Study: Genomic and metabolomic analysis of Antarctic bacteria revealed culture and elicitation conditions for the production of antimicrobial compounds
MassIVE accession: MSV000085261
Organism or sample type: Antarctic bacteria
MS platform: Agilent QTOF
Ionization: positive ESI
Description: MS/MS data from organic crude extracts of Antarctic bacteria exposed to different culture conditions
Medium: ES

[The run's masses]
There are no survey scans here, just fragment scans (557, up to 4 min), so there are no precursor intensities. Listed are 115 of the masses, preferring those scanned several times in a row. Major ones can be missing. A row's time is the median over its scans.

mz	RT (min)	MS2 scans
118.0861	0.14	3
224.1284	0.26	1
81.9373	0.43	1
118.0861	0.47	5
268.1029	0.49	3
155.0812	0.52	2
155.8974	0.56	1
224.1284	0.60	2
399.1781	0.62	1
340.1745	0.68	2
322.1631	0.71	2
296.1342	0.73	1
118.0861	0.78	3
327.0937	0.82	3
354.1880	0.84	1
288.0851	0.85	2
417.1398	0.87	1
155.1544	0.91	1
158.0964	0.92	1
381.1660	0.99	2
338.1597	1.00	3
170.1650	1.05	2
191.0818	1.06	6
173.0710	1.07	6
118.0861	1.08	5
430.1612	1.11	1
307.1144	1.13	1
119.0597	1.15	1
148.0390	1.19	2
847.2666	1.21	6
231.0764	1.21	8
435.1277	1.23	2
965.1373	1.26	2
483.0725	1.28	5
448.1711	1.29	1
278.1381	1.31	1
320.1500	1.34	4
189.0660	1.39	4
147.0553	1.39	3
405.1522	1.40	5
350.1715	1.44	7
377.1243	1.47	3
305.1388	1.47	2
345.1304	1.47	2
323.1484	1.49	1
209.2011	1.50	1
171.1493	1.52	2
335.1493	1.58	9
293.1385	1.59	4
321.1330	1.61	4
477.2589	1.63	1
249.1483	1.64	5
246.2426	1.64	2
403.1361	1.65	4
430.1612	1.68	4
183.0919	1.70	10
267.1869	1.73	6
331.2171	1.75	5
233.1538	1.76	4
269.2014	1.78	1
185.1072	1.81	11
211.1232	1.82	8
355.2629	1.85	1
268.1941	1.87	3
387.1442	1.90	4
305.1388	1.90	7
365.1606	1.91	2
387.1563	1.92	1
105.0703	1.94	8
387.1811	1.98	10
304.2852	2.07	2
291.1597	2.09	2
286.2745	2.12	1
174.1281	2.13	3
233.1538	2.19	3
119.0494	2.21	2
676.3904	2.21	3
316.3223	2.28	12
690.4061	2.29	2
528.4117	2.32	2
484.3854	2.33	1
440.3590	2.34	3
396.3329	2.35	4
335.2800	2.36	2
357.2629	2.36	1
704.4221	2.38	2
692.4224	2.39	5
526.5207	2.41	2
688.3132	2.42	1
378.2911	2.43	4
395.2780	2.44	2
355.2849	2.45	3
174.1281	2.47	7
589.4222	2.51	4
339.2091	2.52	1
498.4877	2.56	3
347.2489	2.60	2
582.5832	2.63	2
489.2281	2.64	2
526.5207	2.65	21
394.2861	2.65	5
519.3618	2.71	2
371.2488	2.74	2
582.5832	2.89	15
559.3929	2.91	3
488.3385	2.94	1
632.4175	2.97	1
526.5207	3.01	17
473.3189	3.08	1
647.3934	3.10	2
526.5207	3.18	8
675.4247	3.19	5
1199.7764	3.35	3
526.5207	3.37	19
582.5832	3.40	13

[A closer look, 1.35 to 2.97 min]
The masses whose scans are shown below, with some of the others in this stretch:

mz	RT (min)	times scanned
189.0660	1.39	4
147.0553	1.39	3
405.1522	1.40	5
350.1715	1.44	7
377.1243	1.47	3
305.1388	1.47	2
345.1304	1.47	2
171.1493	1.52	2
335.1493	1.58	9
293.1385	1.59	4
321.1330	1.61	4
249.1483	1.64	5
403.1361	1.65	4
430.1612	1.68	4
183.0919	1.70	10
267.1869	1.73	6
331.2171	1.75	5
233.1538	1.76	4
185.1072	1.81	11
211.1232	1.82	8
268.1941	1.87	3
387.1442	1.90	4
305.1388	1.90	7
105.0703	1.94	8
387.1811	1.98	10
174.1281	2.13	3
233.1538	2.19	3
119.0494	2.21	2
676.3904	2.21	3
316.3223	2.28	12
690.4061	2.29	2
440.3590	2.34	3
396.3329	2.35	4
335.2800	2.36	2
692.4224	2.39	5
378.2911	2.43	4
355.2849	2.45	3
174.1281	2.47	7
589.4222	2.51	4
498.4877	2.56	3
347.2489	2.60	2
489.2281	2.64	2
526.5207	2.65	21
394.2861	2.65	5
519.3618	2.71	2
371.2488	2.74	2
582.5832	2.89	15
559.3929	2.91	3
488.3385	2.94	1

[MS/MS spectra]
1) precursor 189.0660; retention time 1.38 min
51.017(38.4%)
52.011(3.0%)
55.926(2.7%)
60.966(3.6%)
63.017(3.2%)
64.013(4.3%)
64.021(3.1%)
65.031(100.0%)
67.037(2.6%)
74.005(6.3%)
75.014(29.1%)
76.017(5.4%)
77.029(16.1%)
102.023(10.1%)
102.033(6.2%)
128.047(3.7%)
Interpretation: The ion is C10H9N2O2+. This scan alone may not settle the call. Some main peaks are unassigned, so the spectrum may be mixed.

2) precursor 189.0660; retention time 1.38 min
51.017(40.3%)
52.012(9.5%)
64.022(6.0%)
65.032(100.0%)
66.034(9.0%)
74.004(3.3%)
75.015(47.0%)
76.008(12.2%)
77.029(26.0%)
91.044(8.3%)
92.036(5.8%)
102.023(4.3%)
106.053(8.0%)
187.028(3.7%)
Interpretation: The ion is C10H9N2O2+. This scan alone may not settle the call. Some main peaks are unassigned, so the spectrum may be mixed.

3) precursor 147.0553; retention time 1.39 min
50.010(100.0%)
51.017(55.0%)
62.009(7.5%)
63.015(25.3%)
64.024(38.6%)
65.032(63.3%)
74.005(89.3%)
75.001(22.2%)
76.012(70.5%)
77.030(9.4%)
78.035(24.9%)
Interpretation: The ion is C8H7N2O+. This scan alone may not settle the call. Some main peaks are unassigned, so the spectrum may be mixed.

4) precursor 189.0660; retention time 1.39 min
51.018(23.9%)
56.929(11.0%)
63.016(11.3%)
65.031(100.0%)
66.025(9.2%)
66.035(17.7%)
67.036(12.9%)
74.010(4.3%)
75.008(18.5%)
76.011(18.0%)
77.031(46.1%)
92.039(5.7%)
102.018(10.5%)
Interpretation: The ion is C10H9N2O2+. This scan alone may not settle the call. Some main peaks are unassigned, so the spectrum may be mixed.

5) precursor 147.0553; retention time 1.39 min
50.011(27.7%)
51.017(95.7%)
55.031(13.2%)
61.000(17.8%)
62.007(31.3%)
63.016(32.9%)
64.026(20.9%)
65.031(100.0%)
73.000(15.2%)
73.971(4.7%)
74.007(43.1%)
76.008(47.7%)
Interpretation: The ion is C8H7N2O+. This scan alone may not settle the call. Some main peaks are unassigned, so the spectrum may be mixed.

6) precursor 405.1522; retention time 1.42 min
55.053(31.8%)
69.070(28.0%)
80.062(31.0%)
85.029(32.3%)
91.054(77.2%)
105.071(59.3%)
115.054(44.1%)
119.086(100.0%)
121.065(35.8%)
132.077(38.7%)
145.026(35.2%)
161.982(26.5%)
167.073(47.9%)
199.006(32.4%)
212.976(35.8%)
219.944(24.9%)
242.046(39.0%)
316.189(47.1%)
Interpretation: Tentative composition C21H25O8+.
Assigned peaks:
55.053: C4H7+
69.070: C5H9+
85.029: C4H5O2+
91.054: C7H7+
105.071: C8H9+
115.054: C9H7+
119.086: C9H11+
121.065: C8H9O+

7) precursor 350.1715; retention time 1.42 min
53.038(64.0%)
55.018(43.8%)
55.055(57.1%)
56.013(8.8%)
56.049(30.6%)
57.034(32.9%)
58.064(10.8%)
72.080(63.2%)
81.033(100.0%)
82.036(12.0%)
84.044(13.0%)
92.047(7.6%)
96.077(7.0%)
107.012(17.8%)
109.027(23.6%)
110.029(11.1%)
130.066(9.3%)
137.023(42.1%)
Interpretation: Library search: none. Ranked ion formulas (unconfirmed): C15H29NO6P+, score 0.22; C22H24NO3+, score 0.13. Small ions: 72.080 C4H10N+, 58.064 C3H8N+, 57.034 C3H5O+, 56.049 C3H6N+, 56.013 C2H2NO+, 55.055 C4H7+, 55.018 C3H3O+.

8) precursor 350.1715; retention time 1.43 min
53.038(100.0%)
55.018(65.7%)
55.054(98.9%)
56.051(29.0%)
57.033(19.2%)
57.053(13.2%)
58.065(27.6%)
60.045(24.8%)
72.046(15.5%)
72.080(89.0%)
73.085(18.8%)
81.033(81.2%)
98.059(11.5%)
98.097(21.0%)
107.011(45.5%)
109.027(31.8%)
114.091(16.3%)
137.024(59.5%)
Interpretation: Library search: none. Ranked ion formulas (unconfirmed): C22H24NO3+, score 0.14. Small ions: 98.097 C6H12N+, 72.080 C4H10N+, 72.046 C3H6NO+, 60.045 C2H6NO+, 58.065 C3H8N+, 57.033 C3H5O+, 56.051 C3H6N+, 55.054 C4H7+, 55.018 C3H3O+.

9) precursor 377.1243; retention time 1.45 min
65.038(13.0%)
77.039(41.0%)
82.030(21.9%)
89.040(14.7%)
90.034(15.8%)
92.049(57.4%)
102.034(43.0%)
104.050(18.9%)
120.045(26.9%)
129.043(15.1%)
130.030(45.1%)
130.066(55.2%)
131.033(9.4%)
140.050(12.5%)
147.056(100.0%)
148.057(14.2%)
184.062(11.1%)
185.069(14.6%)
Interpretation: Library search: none. No confident formula. Small ions: 104.050 C7H6N+, 102.034 C7H4N+, 92.049 C6H6N+, 90.034 C6H4N+, 82.030 C4H4NO+, 77.039 C6H5+.

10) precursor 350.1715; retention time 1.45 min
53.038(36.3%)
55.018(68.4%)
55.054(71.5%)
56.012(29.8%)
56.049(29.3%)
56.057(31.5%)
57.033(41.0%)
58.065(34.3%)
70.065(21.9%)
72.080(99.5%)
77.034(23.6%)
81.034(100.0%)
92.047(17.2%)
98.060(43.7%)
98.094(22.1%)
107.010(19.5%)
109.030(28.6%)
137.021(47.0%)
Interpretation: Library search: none. No confident formula. Small ions: 72.080 C4H10N+, 70.065 C4H8N+, 58.065 C3H8N+, 57.033 C3H5O+, 56.049 C3H6N+, 56.012 C2H2NO+, 55.054 C4H7+, 55.018 C3H3O+. Possible markers: 70.065 (proline immonium).

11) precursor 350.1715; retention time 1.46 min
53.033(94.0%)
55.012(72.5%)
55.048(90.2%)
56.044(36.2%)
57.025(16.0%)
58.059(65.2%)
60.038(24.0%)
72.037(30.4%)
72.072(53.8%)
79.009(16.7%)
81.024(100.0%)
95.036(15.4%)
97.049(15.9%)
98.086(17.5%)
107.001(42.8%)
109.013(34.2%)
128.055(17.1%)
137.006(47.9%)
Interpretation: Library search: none. No confident formula. Small ions: 97.049 C3H5N4+.

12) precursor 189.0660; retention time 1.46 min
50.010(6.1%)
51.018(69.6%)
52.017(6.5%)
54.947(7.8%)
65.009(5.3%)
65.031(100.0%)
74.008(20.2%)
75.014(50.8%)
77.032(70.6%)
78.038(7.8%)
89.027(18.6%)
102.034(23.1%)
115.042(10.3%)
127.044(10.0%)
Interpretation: The ion is C10H9N2O2+. This scan alone may not settle the call. Some main peaks are unassigned, so the spectrum may be mixed.

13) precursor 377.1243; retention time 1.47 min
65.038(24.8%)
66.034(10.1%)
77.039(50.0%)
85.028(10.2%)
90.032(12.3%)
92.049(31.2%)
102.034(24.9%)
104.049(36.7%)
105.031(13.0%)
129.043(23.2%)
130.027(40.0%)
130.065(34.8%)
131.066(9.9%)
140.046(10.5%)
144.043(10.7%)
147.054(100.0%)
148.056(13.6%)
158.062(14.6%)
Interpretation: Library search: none. No confident formula. Small ions: 130.065 C9H8N+, 102.034 C7H4N+, 77.039 C6H5+, 66.034 C4H4N+, 65.038 C5H5+. Possible markers: 130.065 (indole methylene).

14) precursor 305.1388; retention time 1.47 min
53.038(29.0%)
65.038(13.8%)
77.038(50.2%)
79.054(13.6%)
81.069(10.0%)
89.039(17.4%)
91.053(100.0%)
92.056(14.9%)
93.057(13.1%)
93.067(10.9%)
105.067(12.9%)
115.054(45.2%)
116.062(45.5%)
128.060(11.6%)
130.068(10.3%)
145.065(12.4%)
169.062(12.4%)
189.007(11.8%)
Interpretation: Ion C17H21O5+, likely [M+H]+ of C17H20O5; structure open.
Assigned peaks:
53.038: C4H5+
65.038: C5H5+
77.038: C6H5+
79.054: C6H7+
81.069: C6H9+
89.039: C7H5+
91.053: C7H7+
115.054: C9H7+
145.065: C10H9O+

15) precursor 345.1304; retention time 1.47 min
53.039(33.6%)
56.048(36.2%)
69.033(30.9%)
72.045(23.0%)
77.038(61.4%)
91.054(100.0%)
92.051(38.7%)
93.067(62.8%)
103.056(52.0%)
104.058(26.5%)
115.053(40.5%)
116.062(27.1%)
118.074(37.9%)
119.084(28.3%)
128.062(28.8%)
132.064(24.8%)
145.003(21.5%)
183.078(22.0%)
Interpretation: Ion C17H22NaO6+, likely [M+Na]+ of C17H22O6; structure open. This ion alone may not settle the call.
Assigned peaks:
53.039: C4H5+
69.033: C4H5O+
77.038: C6H5+
91.054: C7H7+
183.078: C11H12NaO+

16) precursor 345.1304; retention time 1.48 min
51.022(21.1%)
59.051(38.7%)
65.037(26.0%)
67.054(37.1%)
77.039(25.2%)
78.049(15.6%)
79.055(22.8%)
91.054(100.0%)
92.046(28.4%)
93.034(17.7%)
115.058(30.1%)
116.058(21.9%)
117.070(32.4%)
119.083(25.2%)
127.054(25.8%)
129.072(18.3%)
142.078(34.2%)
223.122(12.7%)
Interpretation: Ion C17H22NaO6+, likely [M+Na]+ of C17H22O6; structure open. This ion alone may not settle the call.
Assigned peaks:
67.054: C5H7+
77.039: C6H5+
79.055: C6H7+
91.054: C7H7+
93.034: C6H5O+
117.070: C9H9+
127.054: C10H7+

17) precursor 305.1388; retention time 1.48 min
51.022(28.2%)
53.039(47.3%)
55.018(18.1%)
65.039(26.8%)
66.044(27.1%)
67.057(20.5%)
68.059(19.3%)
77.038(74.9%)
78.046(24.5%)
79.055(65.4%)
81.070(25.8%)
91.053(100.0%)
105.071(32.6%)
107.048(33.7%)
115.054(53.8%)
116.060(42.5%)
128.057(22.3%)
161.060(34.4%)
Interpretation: Comes out with scan 15, and together they fit one molecule, C17H22O6, as [M+Na]+ there and [M+H-H2O]+ here. The ion is then C17H21O5+.
Assigned peaks:
51.022: C4H3+
53.039: C4H5+
55.018: C3H3O+
65.039: C5H5+
77.038: C6H5+
79.055: C6H7+
81.070: C6H9+
91.053: C7H7+
105.071: C8H9+
107.048: C7H7O+
115.054: C9H7+
161.060: C10H9O2+

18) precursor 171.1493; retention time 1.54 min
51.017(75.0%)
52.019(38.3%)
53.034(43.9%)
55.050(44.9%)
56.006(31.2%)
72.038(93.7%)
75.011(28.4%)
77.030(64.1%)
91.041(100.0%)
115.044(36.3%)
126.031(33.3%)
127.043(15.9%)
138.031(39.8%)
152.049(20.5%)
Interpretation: Tentative composition C9H19N2O+. This scan alone may not settle the call. Some main peaks are unassigned, so the spectrum may be mixed.

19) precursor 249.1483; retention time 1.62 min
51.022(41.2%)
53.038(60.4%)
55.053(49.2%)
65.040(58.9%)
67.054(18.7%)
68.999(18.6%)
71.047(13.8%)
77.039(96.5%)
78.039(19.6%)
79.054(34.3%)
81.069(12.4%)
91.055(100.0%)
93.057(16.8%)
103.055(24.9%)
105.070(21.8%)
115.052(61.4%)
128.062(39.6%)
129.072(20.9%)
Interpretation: Ion C15H21O3+, likely [M+H]+ of C15H20O3; structure open.
Assigned peaks:
51.022: C4H3+
53.038: C4H5+
55.053: C4H7+
67.054: C5H7+
68.999: C3HO2+
77.039: C6H5+
79.054: C6H7+
81.069: C6H9+
91.055: C7H7+
103.055: C8H7+
105.070: C8H9+

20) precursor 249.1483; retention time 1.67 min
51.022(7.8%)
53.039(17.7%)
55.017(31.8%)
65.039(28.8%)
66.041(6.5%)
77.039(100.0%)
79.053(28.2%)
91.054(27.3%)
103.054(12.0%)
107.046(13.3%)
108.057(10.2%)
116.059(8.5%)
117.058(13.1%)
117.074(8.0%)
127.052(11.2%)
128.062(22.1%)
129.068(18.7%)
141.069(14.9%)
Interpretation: Ion C15H21O3+, likely [M+H]+ of C15H20O3; structure open.
Assigned peaks:
51.022: C4H3+
53.039: C4H5+
55.017: C3H3O+
65.039: C5H5+
77.039: C6H5+
79.053: C6H7+
91.054: C7H7+
103.054: C8H7+
129.068: C10H9+

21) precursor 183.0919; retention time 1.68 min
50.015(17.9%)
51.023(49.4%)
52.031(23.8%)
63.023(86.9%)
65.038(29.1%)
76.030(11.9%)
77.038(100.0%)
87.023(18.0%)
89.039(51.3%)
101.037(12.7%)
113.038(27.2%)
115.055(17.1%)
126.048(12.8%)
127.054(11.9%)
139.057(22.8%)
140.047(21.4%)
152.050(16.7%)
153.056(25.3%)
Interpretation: Ion C12H11N2+, likely [M+H]+ of C12H10N2; structure open.
Assigned peaks:
51.023: C4H3+
63.023: C5H3+
65.038: C5H5+
77.038: C6H5+
89.039: C7H5+ (loss of C5H6N2)
101.037: C8H5+ (loss of C4H6N2)
113.038: C9H5+ (loss of C3H6N2)
115.055: C9H7+ (loss of C3H4N2)
127.054: C10H7+ (loss of C2H4N2)
152.050: C11H6N+ (loss of CH5N)
Possible structures for C12H10N2 [M+H]+ (probability):
5,10-dihydrophenazine, c1ccc2c(c1)Nc1ccccc1N2, p=0.07
9H-carbazol-3-amine, Nc1ccc2[nH]c3ccccc3c2c1, p=0.05
other, p=0.88

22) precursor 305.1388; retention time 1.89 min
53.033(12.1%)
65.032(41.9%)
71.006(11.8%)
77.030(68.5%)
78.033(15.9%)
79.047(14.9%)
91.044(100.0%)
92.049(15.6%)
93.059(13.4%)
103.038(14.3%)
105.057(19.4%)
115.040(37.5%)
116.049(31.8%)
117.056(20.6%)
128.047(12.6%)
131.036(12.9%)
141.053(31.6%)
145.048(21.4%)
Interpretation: Tentative composition C17H21O5+. This scan alone may not settle the call. Some main peaks are unassigned, so the spectrum may be mixed.

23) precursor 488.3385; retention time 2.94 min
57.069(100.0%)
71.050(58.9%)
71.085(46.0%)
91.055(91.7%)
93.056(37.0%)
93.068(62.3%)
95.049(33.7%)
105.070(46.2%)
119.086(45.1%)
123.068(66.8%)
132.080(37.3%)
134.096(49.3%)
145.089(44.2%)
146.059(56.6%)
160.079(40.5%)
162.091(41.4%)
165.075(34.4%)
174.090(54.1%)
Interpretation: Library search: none. Ranked ion formulas (unconfirmed): C26H50NO5S+, score 0.51. If right, neutral C26H49NO5S, [M+H]+. Assuming C26H50NO5S+: fragments: 174.090 C11H12NO+, 165.075 C6H13O5+, 162.091 C10H12NO+, 160.079 C7H14NOS+, 146.059 C9H8NO+, 134.096 C9H12N+, 132.080 C9H10N+, 119.086 C9H11+, 105.070 C8H9+, 95.049 C6H7O+, 93.068 C7H9+, 91.055 C7H7+, 71.085 C5H11+, 71.050 C4H7O+, 57.069 C4H9+.

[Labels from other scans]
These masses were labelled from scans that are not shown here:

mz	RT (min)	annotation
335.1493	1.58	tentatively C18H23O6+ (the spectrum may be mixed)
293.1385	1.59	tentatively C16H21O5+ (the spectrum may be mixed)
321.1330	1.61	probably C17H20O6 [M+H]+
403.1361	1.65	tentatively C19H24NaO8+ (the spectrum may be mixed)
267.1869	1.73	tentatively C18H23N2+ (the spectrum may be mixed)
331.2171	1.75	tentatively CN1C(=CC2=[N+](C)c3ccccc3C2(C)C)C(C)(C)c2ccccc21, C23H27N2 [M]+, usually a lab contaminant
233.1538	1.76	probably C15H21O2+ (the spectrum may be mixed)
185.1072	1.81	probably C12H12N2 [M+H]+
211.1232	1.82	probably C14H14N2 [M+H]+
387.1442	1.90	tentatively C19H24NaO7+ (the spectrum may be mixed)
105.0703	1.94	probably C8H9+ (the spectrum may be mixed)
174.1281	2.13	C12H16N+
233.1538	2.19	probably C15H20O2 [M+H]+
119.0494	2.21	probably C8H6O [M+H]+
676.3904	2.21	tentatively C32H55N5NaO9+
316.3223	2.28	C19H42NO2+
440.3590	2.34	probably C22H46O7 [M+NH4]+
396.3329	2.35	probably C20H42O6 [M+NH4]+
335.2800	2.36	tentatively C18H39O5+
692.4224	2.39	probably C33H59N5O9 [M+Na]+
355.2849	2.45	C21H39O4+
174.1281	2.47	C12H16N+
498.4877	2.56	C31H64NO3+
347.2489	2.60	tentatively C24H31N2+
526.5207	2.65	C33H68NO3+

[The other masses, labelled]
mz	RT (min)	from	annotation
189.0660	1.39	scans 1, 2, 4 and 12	probably C10H9N2O2+ (the spectrum may be mixed)
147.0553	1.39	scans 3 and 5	probably C8H7N2O+ (the spectrum may be mixed)
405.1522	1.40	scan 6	tentatively C21H25O8+
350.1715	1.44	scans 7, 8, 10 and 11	no label
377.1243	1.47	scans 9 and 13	no label
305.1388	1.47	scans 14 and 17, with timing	probably [M+H-H2O]+ of the molecule that gives 345.1304 (C17H22O6)
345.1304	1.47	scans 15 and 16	probably C17H22O6 [M+Na]+
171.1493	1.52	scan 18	tentatively C9H19N2O+ (the spectrum may be mixed)
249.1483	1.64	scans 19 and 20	probably C15H20O3 [M+H]+
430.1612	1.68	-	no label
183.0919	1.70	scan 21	probably C12H10N2 [M+H]+
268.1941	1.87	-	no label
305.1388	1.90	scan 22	tentatively C17H21O5+ (the spectrum may be mixed)
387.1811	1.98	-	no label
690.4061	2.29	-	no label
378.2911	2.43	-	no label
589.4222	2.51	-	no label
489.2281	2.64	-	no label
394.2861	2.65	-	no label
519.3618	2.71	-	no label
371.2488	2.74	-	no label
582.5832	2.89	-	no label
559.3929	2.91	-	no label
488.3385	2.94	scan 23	no label

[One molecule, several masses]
- At 1.47 min, 2 masses probably come from one molecule, C17H22O6: 345.1304 [M+Na]+ and 305.1388 [M+H-H2O]+.